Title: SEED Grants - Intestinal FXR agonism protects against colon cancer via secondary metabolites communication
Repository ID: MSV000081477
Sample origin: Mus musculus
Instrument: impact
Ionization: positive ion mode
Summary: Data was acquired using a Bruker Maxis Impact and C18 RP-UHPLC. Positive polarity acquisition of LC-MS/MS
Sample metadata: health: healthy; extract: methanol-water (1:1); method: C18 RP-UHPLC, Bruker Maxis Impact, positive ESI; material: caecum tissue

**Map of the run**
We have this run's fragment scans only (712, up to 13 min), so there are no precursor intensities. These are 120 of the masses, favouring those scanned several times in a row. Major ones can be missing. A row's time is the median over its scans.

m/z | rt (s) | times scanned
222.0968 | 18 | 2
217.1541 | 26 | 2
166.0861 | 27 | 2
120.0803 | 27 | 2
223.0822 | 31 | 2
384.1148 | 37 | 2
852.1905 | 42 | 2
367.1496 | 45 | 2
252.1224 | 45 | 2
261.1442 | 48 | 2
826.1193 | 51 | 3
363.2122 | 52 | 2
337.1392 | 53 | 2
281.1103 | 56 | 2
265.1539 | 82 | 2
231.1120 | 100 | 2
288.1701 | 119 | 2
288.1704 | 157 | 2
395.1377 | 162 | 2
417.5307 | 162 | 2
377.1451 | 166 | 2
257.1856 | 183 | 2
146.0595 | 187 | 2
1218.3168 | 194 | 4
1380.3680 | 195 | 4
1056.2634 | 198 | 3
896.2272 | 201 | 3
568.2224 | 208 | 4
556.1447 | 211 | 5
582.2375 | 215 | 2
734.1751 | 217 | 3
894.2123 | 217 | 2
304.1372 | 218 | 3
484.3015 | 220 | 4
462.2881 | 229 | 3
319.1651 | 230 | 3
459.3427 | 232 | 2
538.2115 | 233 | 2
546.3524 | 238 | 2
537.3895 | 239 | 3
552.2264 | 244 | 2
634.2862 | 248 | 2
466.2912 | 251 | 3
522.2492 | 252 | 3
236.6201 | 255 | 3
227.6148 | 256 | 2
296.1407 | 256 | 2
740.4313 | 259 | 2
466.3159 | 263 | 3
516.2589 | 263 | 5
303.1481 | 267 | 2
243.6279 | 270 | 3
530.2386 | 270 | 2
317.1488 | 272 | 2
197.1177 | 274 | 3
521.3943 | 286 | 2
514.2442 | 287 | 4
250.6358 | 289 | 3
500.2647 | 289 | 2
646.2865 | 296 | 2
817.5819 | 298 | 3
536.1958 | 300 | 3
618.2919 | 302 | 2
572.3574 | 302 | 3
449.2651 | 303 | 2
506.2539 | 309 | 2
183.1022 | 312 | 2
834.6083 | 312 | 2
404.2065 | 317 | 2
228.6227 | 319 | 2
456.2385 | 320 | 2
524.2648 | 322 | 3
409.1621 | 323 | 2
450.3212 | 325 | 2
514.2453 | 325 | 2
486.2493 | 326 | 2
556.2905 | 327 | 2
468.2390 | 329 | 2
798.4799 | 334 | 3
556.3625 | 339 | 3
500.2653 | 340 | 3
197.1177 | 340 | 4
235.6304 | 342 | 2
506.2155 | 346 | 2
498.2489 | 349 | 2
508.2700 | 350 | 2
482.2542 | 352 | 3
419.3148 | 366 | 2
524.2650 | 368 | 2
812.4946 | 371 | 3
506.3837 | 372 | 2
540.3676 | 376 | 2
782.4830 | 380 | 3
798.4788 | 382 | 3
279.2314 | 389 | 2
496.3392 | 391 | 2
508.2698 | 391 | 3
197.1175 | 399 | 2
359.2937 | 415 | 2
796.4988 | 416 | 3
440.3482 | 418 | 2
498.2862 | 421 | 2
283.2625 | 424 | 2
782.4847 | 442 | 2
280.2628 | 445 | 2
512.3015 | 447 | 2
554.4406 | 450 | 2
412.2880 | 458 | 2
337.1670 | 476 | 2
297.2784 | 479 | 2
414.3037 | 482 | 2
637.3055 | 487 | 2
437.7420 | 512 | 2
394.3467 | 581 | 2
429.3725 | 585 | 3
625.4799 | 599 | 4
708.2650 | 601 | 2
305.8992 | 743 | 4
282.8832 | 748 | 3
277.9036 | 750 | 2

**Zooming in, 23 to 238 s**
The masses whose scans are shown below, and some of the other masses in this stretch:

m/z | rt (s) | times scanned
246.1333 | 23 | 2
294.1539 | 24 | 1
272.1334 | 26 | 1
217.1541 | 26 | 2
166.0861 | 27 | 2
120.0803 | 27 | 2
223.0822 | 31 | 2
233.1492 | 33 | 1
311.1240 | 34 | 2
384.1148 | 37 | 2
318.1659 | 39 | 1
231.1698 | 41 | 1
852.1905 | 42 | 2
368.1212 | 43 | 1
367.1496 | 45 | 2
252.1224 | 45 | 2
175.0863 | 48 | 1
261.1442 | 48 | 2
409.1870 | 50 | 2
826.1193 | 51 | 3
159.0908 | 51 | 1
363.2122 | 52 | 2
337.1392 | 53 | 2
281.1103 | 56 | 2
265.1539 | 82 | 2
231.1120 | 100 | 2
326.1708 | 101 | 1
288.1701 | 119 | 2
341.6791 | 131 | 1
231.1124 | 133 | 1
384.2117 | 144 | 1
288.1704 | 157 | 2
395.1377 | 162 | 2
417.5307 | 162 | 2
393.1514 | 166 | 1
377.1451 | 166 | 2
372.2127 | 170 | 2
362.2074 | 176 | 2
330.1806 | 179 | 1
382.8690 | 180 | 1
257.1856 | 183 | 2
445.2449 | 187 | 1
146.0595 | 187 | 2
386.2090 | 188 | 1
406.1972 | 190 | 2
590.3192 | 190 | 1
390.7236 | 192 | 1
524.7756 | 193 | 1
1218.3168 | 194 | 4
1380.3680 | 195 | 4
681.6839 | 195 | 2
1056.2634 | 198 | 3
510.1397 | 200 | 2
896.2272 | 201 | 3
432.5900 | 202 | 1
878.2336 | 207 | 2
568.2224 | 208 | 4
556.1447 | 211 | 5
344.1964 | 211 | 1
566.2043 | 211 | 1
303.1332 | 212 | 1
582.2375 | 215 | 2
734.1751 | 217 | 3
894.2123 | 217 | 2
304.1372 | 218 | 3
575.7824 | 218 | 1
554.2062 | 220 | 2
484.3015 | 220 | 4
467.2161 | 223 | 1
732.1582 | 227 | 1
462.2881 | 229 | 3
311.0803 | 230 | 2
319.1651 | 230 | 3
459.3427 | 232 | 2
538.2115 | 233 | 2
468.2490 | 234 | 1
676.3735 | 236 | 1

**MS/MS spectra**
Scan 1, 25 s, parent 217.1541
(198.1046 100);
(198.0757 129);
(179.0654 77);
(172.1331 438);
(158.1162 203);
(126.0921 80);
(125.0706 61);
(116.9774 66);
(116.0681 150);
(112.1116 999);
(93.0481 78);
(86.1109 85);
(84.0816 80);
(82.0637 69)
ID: Composition C10H21N2O3+; not identified further. Confidence 0.95.
Annotated peaks: 172.1331 C9H18NO2+; 158.1162 C8H16NO2+; 112.1116 C7H14N+

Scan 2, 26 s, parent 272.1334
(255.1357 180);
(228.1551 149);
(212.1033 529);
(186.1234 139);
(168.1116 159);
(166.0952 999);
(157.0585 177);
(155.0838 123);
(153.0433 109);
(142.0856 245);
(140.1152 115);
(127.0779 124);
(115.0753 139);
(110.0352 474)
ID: Low-mass fragments fit 115.0753 C6H11O2+. No confident formula. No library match.

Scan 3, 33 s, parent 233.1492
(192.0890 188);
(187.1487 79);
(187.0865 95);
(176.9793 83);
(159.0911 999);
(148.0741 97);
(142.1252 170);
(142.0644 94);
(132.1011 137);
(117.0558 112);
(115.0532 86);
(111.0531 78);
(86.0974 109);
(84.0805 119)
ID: Ion C10H21N2O4+, likely [M+H]+ of C10H20N2O4; structure open.

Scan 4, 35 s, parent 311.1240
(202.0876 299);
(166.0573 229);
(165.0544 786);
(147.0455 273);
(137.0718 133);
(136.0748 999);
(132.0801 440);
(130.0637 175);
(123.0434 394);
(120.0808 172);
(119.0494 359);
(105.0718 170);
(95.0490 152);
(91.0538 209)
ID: [M+H]+ of C14H18N2O6, probably Glutamyltyrosine, NC(CCC(=O)NC(Cc1ccc(O)cc1)C(=O)O)C(=O)O. Confidence 0.86.
Annotated peaks: 165.0544 C9H9O3+ (piece *C(Cc1ccc(O)cc1)C(=O)O); 136.0748 C8H10NO+ tyrosine immonium; 132.0801 C9H10N+; 130.0637 C9H8N+; 123.0434 C7H7O2+; 120.0808 C8H10N+ phenylalanine immonium; 119.0494 C8H7O+; 95.0490 C6H7O+ (piece *c1ccc(O)cc1); 91.0538 C7H7+ benzyl/tropylium
Ranked candidates for C14H18N2O6 [M+H]+: Glutamyltyrosine, NC(CCC(=O)NC(Cc1ccc(O)cc1)C(=O)O)C(=O)O: 0.86; other: 0.14

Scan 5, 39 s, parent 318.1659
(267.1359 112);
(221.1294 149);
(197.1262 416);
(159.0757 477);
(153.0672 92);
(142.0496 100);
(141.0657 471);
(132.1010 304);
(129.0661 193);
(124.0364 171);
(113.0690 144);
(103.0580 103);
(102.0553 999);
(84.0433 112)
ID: Best ion formula, uncertain: C13H24N3O6+. Confidence 0.79.
Annotated peaks: 159.0757 C6H11N2O3+; 142.0496 C6H8NO3+; 141.0657 C6H9N2O2+; 132.1010 C6H14NO2+; 129.0661 C5H9N2O2+; 102.0553 C4H8NO2+; 84.0433 C4H6NO+
Ranked candidates for C13H23N3O6 [M+H]+: Gly-Glu-Leu, CC(C)CC(NC(=O)C(CCC(=O)O)NC(=O)CN)C(=O)O: 0.22; Glu-Gly-Leu, CC(C)CC(NC(=O)CNC(=O)C(N)CCC(=O)O)C(=O)O: 0.11; Gly-Glu-Ile, CCC(C)C(NC(=O)C(CCC(=O)O)NC(=O)CN)C(=O)O: 0.10; Glu-Gly-Ile, CCC(C)C(NC(=O)CNC(=O)C(N)CCC(=O)O)C(=O)O: 0.05; CCCCC(NC(=O)C(CCC(=O)O)NC(=O)CN)C(=O)O: 0.04; other: 0.48

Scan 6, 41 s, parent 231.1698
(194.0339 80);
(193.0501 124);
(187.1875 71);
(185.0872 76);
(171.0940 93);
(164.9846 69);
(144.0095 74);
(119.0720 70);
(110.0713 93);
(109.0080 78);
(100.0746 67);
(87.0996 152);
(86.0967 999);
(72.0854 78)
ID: Ion C11H23N2O3+, likely [M+H]+ of C11H22N2O3; structure open. Confidence 0.80.
Annotated peaks: 100.0746 C5H10NO+; 86.0967 C5H12N+

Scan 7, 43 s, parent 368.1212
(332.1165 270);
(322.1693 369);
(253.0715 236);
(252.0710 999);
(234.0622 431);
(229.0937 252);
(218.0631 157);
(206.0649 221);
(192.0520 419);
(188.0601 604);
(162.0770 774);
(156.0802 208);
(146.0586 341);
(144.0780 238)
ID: Ion C14H18N5O7+, likely [M+H]+ of C14H17N5O7; structure open. This scan alone may not settle the call. Confidence 0.77.
Annotated peaks: 252.0710 C9H10N5O4+; 229.0937 C10H15NO5+•; 218.0631 C6H10N4O5+•; 206.0649 C7H12NO6+; 192.0520 C9H8N2O3+•; 162.0770 C7H8N5+; 156.0802 C11H10N+; 146.0586 C9H8NO+
Ranked candidates for C14H17N5O7 [M+H]+: O=C(O)CC(Nc1ncnc2c1ncn2C1CC(O)C(CO)O1)C(=O)O (in silico): 0.17; other: 0.83

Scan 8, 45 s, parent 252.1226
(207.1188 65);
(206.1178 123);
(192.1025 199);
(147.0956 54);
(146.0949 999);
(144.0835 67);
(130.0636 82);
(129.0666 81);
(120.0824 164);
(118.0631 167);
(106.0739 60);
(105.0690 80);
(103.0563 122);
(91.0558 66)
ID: Ion C13H18NO4+, likely [M+H]+ of C13H17NO4; structure open. This scan alone may not settle the call. Confidence 0.92.
Annotated peaks: 206.1178 C12H16NO2+; 146.0949 C10H12N+; 105.0690 C8H9+
Ranked candidates for C13H17NO4 [M+H]+: 2-[[(2R)-1-phenylpropan-2-yl]amino]butanedioic acid, CC(Cc1ccccc1)NC(CC(=O)O)C(=O)O: 0.22; 1-methyl hydrogen 3-phenyl-2(s),2'(s)-iminodipropionate, COC(=O)C(Cc1ccccc1)NC(C)C(=O)O: 0.04; other: 0.74

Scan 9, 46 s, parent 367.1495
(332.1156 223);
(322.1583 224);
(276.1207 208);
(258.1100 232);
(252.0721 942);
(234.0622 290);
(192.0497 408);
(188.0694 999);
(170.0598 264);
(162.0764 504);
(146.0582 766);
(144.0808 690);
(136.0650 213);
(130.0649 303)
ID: [M+H]+ of C17H22N2O7; probably 1-beta-D-Glucopyranosyl-L-tryptophan, NC(Cc1cn(C2OC(CO)C(O)C(O)C2O)c2ccccc12)C(=O)O or a near isomer. Confidence 0.77.
Annotated peaks: 276.1207 C15H18NO4+; 258.1100 C12H18O6+•; 252.0721 C11H12N2O5+•; 234.0622 C11H10N2O4+•; 192.0497 C6H10NO6+; 188.0694 C11H10NO2+; 170.0598 C11H8NO+; 162.0764 C6H12NO4+; 144.0808 C10H10N+; 130.0649 C9H8N+
Ranked candidates for C17H22N2O7 [M+H]+: 1-beta-D-Glucopyranosyl-L-tryptophan, NC(Cc1cn(C2OC(CO)C(O)C(O)C2O)c2ccccc12)C(=O)O: 0.46; Tryptophan 2-C-mannoside, NC(Cc1c(C2OC(CO)C(O)C(O)C2O)[nH]c2ccccc12)C(=O)O: 0.09; NC(Cc1c[nH]c2ccccc12)C(=O)OC1C(O)OC(CO)C(O)C1O: 0.04; other: 0.41

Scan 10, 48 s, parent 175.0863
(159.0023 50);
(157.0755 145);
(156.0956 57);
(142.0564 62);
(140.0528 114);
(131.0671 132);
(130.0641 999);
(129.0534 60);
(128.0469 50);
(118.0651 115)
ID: Ion C10H11N2O+, likely [M+H]+ of C10H10N2O; structure open. This scan alone may not settle the call. Confidence 0.92.
Annotated peaks: 157.0755 C10H9N2+; 130.0641 C9H8N+; 118.0651 C8H8N+
Ranked candidates for C10H10N2O [M+H]+: 2-amino-1-(1H-indol-3-yl)ethanone, NCC(=O)c1c[nH]c2ccccc12: 0.31; other: 0.69

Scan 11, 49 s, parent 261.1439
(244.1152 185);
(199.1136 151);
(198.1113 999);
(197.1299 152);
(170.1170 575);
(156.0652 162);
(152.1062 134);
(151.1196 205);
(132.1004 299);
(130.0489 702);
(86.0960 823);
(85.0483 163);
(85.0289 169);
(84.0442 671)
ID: [M+H]+ of C11H20N2O5; probably gamma-Glutamylleucine, CC(C)CC(NC(=O)CCC(N)C(=O)O)C(=O)O or a near isomer. Confidence 0.87. Likely class: Carboxylic acids and derivatives.
Annotated peaks: 198.1113 C10H16NO3+; 170.1170 C9H16NO2+; 156.0652 C7H10NO3+; 152.1062 C9H14NO+; 130.0489 C5H8NO3+; 86.0960 C5H12N+; 85.0289 C4H5O2+; 84.0442 C4H6NO+
Ranked candidates for C11H20N2O5 [M+H]+: gamma-Glutamylleucine, CC(C)CC(NC(=O)CCC(N)C(=O)O)C(=O)O: 0.46; gamma-Glu-Ile, CCC(C)C(NC(=O)CCC(N)C(=O)O)C(=O)O: 0.05; CC(C)CC(NC(CCC(N)=O)C(=O)O)C(=O)O: 0.04; Glu-Leu, CC(C)CC(NC(=O)C(N)CCC(=O)O)C(=O)O: 0.03; other: 0.42

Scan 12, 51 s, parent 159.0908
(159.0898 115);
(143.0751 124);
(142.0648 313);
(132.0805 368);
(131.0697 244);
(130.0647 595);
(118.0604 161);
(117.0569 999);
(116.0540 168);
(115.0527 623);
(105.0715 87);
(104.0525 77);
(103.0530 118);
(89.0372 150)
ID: Ion C10H11N2+, likely [M+H]+ of C10H10N2; structure open. This scan alone may not settle the call. Confidence 0.83.
Annotated peaks: 159.0898 precursor; 142.0648 C10H8N+; 132.0805 C9H10N+; 130.0647 C9H8N+; 117.0569 C8H7N+•; 103.0530 C8H7+
Ranked candidates for C10H10N2 [M+H]+: 1,2,3,4-tetrahydropyrrolo[2,3-b]indole, c1ccc2c3c([nH]c2c1)NCC3: 0.32; 3-(aziridin-2-yl)-1H-indole, c1ccc2c(C3CN3)c[nH]c2c1: 0.11; 2-(1H-indol-3-yl)ethanimine, N=CCc1c[nH]c2ccccc12: 0.07; other: 0.50

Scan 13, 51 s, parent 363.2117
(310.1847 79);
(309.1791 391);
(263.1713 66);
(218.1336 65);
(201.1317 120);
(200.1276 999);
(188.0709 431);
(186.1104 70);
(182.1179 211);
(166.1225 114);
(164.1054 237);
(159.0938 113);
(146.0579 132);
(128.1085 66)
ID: Best ion formula, uncertain: C16H31N2O7+. This scan alone may not settle the call. Confidence 0.69.
Annotated peaks: 309.1791 C16H25N2O4+; 200.1276 C10H18NO3+; 166.1225 C10H16NO+; 164.1054 C10H14NO+
Ranked candidates for C16H30N2O7 [M+H]+: CC(C)C(NC(=O)C(NCC1(O)OCCC(O)C1O)C(C)C)C(=O)O (in silico): 0.11; other: 0.89

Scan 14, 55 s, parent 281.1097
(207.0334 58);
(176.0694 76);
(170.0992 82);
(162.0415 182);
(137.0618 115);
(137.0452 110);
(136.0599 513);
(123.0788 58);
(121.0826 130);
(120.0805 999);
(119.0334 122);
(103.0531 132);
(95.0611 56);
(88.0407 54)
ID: Low-mass fragments fit 137.0452 C5H5N4O+, 120.0805 C8H10N+, 103.0531 C8H7+. Possible markers: 120.0805 (phenylalanine immonium). No confident formula. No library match.

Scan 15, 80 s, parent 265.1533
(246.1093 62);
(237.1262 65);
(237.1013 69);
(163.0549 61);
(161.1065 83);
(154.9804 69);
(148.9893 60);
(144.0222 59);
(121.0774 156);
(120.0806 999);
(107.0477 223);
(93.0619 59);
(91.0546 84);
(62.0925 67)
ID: Ion C14H21N2O3+, likely [M+H]+ of C14H20N2O3; structure open. This scan alone may not settle the call. Confidence 0.91.
Annotated peaks: 161.1065 C10H13N2+; 120.0806 C8H10N+; 91.0546 C7H7+

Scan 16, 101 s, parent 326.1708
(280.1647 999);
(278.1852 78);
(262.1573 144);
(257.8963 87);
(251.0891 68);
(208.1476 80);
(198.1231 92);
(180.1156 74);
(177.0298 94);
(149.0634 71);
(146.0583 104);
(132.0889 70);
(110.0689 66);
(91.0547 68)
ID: Ion C15H24N3O5+, likely [M+H]+ of C15H23N3O5; structure open. Confidence 0.76. Likely class: Carboxylic acids and derivatives. This scan alone may not settle the call.
Annotated peaks: 280.1647 C14H22N3O3+; 198.1231 C9H16N3O2+; 177.0298 C8H5N2O3+; 91.0547 C7H7+
Ranked candidates for C15H23N3O5 [M+H]+: O=C(O)CCCCCCCC(=O)NC(Cc1cnc[nH]1)C(=O)O (in silico): 0.14; other: 0.86

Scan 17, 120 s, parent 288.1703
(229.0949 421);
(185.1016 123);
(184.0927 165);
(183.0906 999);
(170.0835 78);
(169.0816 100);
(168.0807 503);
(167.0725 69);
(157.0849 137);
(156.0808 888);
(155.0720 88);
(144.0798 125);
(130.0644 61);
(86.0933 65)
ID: Best ion formula, uncertain: C16H22N3O2+. Confidence 0.62.
Annotated peaks: 183.0906 C12H11N2+; 168.0807 C12H10N+; 156.0808 C11H10N+; 144.0798 C10H10N+; 130.0644 C9H8N+

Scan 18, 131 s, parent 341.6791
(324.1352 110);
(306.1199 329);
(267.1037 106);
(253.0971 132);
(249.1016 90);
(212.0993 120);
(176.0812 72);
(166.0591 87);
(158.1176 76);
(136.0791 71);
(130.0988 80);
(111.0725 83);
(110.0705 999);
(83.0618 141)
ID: Low-mass fragments fit 110.0705 C5H8N3+. Possible markers: 110.0705 (histidine immonium). No confident formula. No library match.

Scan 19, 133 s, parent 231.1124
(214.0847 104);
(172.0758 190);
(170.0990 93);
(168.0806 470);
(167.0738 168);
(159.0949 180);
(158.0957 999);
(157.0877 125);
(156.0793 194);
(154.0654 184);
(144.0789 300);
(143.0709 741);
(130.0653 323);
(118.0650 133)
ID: [M+H]+ of C13H14N2O2, probably Tetrahydroharman-3-carboxylic acid, CC1NC(C(=O)O)Cc2c1[nH]c1ccccc21. This scan alone may not settle the call. Confidence 0.80.
Annotated peaks: 214.0847 C13H12NO2+; 172.0758 C11H10NO+; 168.0806 C12H10N+; 158.0957 C11H12N+; 157.0877 C11H11N+•; 156.0793 C11H10N+; 154.0654 C11H8N+; 130.0653 C9H8N+ indolylmethyl (quinolinium); 118.0650 C8H8N+
Ranked candidates for C13H14N2O2 [M+H]+: Tetrahydroharman-3-carboxylic acid, CC1NC(C(=O)O)Cc2c1[nH]c1ccccc21: 0.80; other: 0.20

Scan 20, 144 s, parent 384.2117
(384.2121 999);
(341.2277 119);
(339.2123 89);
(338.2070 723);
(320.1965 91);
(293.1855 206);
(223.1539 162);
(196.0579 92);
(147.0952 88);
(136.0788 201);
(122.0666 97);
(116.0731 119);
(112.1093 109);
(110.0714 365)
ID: Ion C18H30N3O6+, likely [M+H]+ of C18H29N3O6; structure open. Confidence 0.89. Likely class: Carboxylic acids and derivatives. This scan alone may not settle the call.
Annotated peaks: 384.2121 precursor; 338.2070 C17H28N3O4+; 320.1965 C17H26N3O3+; 293.1855 C16H25N2O3+; 223.1539 C10H23O5+; 110.0714 C5H8N3+

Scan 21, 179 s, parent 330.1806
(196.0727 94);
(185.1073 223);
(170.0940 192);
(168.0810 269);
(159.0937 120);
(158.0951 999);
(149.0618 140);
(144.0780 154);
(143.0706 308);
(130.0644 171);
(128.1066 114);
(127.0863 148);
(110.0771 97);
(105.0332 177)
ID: Ion C18H24N3O3+, likely [M+H]+ of C18H23N3O3; structure open. Confidence 0.95.
Annotated peaks: 185.1073 C12H13N2+; 168.0810 C12H10N+; 158.0951 C11H12N+; 143.0706 C7H11O3+; 130.0644 C9H8N+; 128.1066 C7H14NO+; 127.0863 C6H11N2O+; 105.0332 C7H5O+
Ranked candidates for C18H23N3O3 [M+H]+: CC1NC(C(=O)NC(C(=O)O)C(C)C)Cc2c1[nH]c1ccccc21 (in silico): 0.22; other: 0.78

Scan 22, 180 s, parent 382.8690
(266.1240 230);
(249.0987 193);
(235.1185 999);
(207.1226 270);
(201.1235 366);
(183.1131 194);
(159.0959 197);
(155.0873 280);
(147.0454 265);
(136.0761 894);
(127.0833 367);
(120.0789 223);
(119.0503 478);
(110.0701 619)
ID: Low-mass fragments fit 110.0701 C5H8N3+. Possible markers: 110.0701 (histidine immonium). No confident formula. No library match.

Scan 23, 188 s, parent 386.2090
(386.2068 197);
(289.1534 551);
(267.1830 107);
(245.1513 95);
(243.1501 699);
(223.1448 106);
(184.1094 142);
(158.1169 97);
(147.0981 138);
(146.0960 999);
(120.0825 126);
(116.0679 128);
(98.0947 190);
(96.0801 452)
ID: Low-mass fragments fit 158.1169 C8H16NO2+, 146.0960 C10H12N+, 96.0801 C6H10N+. No confident formula. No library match.

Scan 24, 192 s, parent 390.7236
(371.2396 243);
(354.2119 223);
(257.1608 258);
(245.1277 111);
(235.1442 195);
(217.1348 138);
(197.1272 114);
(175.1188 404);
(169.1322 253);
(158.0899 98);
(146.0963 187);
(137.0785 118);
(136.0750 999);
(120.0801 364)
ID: Low-mass fragments fit 146.0963 C10H12N+, 120.0801 C8H10N+. Possible markers: 120.0801 (phenylalanine immonium). No confident formula. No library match.

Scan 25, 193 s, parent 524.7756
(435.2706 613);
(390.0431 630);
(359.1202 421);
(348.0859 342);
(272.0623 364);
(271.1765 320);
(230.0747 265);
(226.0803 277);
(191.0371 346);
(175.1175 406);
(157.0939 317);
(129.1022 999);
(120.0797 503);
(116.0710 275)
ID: Low-mass fragments fit 129.1022 C6H13N2O+, 120.0797 C8H10N+. Possible markers: 120.0797 (phenylalanine immonium). No confident formula. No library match.

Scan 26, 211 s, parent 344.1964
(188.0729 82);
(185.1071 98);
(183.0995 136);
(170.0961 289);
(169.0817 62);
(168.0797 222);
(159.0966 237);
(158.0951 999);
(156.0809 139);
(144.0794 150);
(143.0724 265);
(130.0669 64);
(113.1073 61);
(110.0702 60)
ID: Ion C19H26N3O3+, likely [M+H]+ of C19H25N3O3; structure open. Confidence 0.90.
Annotated peaks: 185.1071 C12H13N2+; 183.0995 C8H13N3O2+•; 170.0961 C12H12N+; 168.0797 C12H10N+; 158.0951 C11H12N+; 156.0809 C11H10N+; 144.0794 C10H10N+; 143.0724 C10H9N+•; 113.1073 C6H13N2+; 110.0702 C5H8N3+

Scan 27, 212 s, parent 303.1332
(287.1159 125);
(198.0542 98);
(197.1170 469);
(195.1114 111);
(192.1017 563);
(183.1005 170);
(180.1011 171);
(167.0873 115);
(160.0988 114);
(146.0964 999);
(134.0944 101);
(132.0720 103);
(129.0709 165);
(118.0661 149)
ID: Best ion formula, uncertain: C16H19N2O4+. Confidence 0.78.
Annotated peaks: 198.0542 C12H8NO2+; 195.1114 C10H15N2O2+; 192.1017 C11H14NO2+; 183.1005 C10H15O3+; 180.1011 C10H14NO2+; 160.0988 C10H12N2+•; 146.0964 C10H12N+

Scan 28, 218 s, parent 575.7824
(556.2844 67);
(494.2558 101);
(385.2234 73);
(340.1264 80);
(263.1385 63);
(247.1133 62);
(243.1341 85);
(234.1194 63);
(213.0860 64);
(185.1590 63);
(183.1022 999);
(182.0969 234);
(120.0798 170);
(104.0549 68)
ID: Low-mass fragments fit 120.0798 C8H10N+. Possible markers: 120.0798 (phenylalanine immonium). No confident formula. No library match.

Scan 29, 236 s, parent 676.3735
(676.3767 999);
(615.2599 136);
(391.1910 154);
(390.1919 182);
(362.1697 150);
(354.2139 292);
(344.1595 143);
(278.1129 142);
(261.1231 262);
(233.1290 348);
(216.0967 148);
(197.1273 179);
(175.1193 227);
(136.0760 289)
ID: No confident formula. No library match.

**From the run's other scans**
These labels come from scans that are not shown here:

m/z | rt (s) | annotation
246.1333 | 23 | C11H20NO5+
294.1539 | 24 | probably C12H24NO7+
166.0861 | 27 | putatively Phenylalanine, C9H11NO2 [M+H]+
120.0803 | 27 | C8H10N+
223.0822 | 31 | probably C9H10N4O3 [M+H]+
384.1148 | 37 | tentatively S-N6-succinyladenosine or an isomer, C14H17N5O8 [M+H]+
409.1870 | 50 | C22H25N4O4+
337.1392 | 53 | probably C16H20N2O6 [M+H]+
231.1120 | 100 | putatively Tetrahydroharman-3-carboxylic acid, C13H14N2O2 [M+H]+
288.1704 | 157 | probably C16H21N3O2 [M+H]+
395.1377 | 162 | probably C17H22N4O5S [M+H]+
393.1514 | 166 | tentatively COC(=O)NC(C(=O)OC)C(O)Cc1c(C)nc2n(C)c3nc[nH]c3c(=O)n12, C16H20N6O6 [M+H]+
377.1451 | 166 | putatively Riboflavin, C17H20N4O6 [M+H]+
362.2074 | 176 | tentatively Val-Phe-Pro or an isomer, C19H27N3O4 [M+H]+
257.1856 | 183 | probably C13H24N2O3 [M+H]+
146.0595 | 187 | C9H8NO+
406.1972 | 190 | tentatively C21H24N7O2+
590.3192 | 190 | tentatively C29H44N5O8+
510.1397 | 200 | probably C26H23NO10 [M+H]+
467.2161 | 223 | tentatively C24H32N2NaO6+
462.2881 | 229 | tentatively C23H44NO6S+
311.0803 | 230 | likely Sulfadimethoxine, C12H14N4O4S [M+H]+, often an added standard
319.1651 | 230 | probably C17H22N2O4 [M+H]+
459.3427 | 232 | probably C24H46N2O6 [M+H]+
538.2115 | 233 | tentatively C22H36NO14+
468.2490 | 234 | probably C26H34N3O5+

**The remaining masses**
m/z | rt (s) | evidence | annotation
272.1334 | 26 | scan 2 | unknown
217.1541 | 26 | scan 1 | C10H21N2O3+
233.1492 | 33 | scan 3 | probably C10H20N2O4 [M+H]+
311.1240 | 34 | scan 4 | likely Glutamyltyrosine, C14H18N2O6 [M+H]+
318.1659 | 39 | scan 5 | tentatively C13H24N3O6+
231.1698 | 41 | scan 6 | probably C11H22N2O3 [M+H]+
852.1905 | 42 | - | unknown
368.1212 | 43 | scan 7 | probably C14H17N5O7 [M+H]+
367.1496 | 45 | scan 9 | likely 1-beta-D-Glucopyranosyl-L-tryptophan or an isomer, C17H22N2O7 [M+H]+
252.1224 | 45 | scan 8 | probably C13H17NO4 [M+H]+
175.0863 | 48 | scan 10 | probably C10H10N2O [M+H]+
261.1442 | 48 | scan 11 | likely gamma-Glutamylleucine or an isomer, C11H20N2O5 [M+H]+
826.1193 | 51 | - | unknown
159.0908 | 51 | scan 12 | probably C10H10N2 [M+H]+
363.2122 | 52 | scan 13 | tentatively C16H31N2O7+
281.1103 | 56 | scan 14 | unknown
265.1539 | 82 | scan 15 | probably C14H20N2O3 [M+H]+
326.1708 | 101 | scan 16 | probably C15H23N3O5 [M+H]+
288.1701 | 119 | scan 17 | tentatively C16H22N3O2+
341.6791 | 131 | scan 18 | unknown
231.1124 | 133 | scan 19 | likely Tetrahydroharman-3-carboxylic acid, C13H14N2O2 [M+H]+
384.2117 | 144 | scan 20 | probably C18H29N3O6 [M+H]+
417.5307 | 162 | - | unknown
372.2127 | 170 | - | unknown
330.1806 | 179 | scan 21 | probably C18H23N3O3 [M+H]+
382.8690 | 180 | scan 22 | unknown
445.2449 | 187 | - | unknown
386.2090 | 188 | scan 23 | unknown
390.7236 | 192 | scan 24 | unknown
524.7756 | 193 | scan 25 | unknown
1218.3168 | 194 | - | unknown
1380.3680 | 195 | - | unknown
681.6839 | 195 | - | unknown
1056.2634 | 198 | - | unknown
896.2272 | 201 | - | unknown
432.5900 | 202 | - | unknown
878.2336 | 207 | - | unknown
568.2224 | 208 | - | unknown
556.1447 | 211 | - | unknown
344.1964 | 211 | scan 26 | probably C19H25N3O3 [M+H]+
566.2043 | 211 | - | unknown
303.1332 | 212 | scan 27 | tentatively C16H19N2O4+
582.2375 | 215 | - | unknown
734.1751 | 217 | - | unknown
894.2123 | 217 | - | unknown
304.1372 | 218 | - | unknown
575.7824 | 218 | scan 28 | unknown
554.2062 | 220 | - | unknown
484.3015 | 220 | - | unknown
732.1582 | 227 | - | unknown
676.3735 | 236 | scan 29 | unknown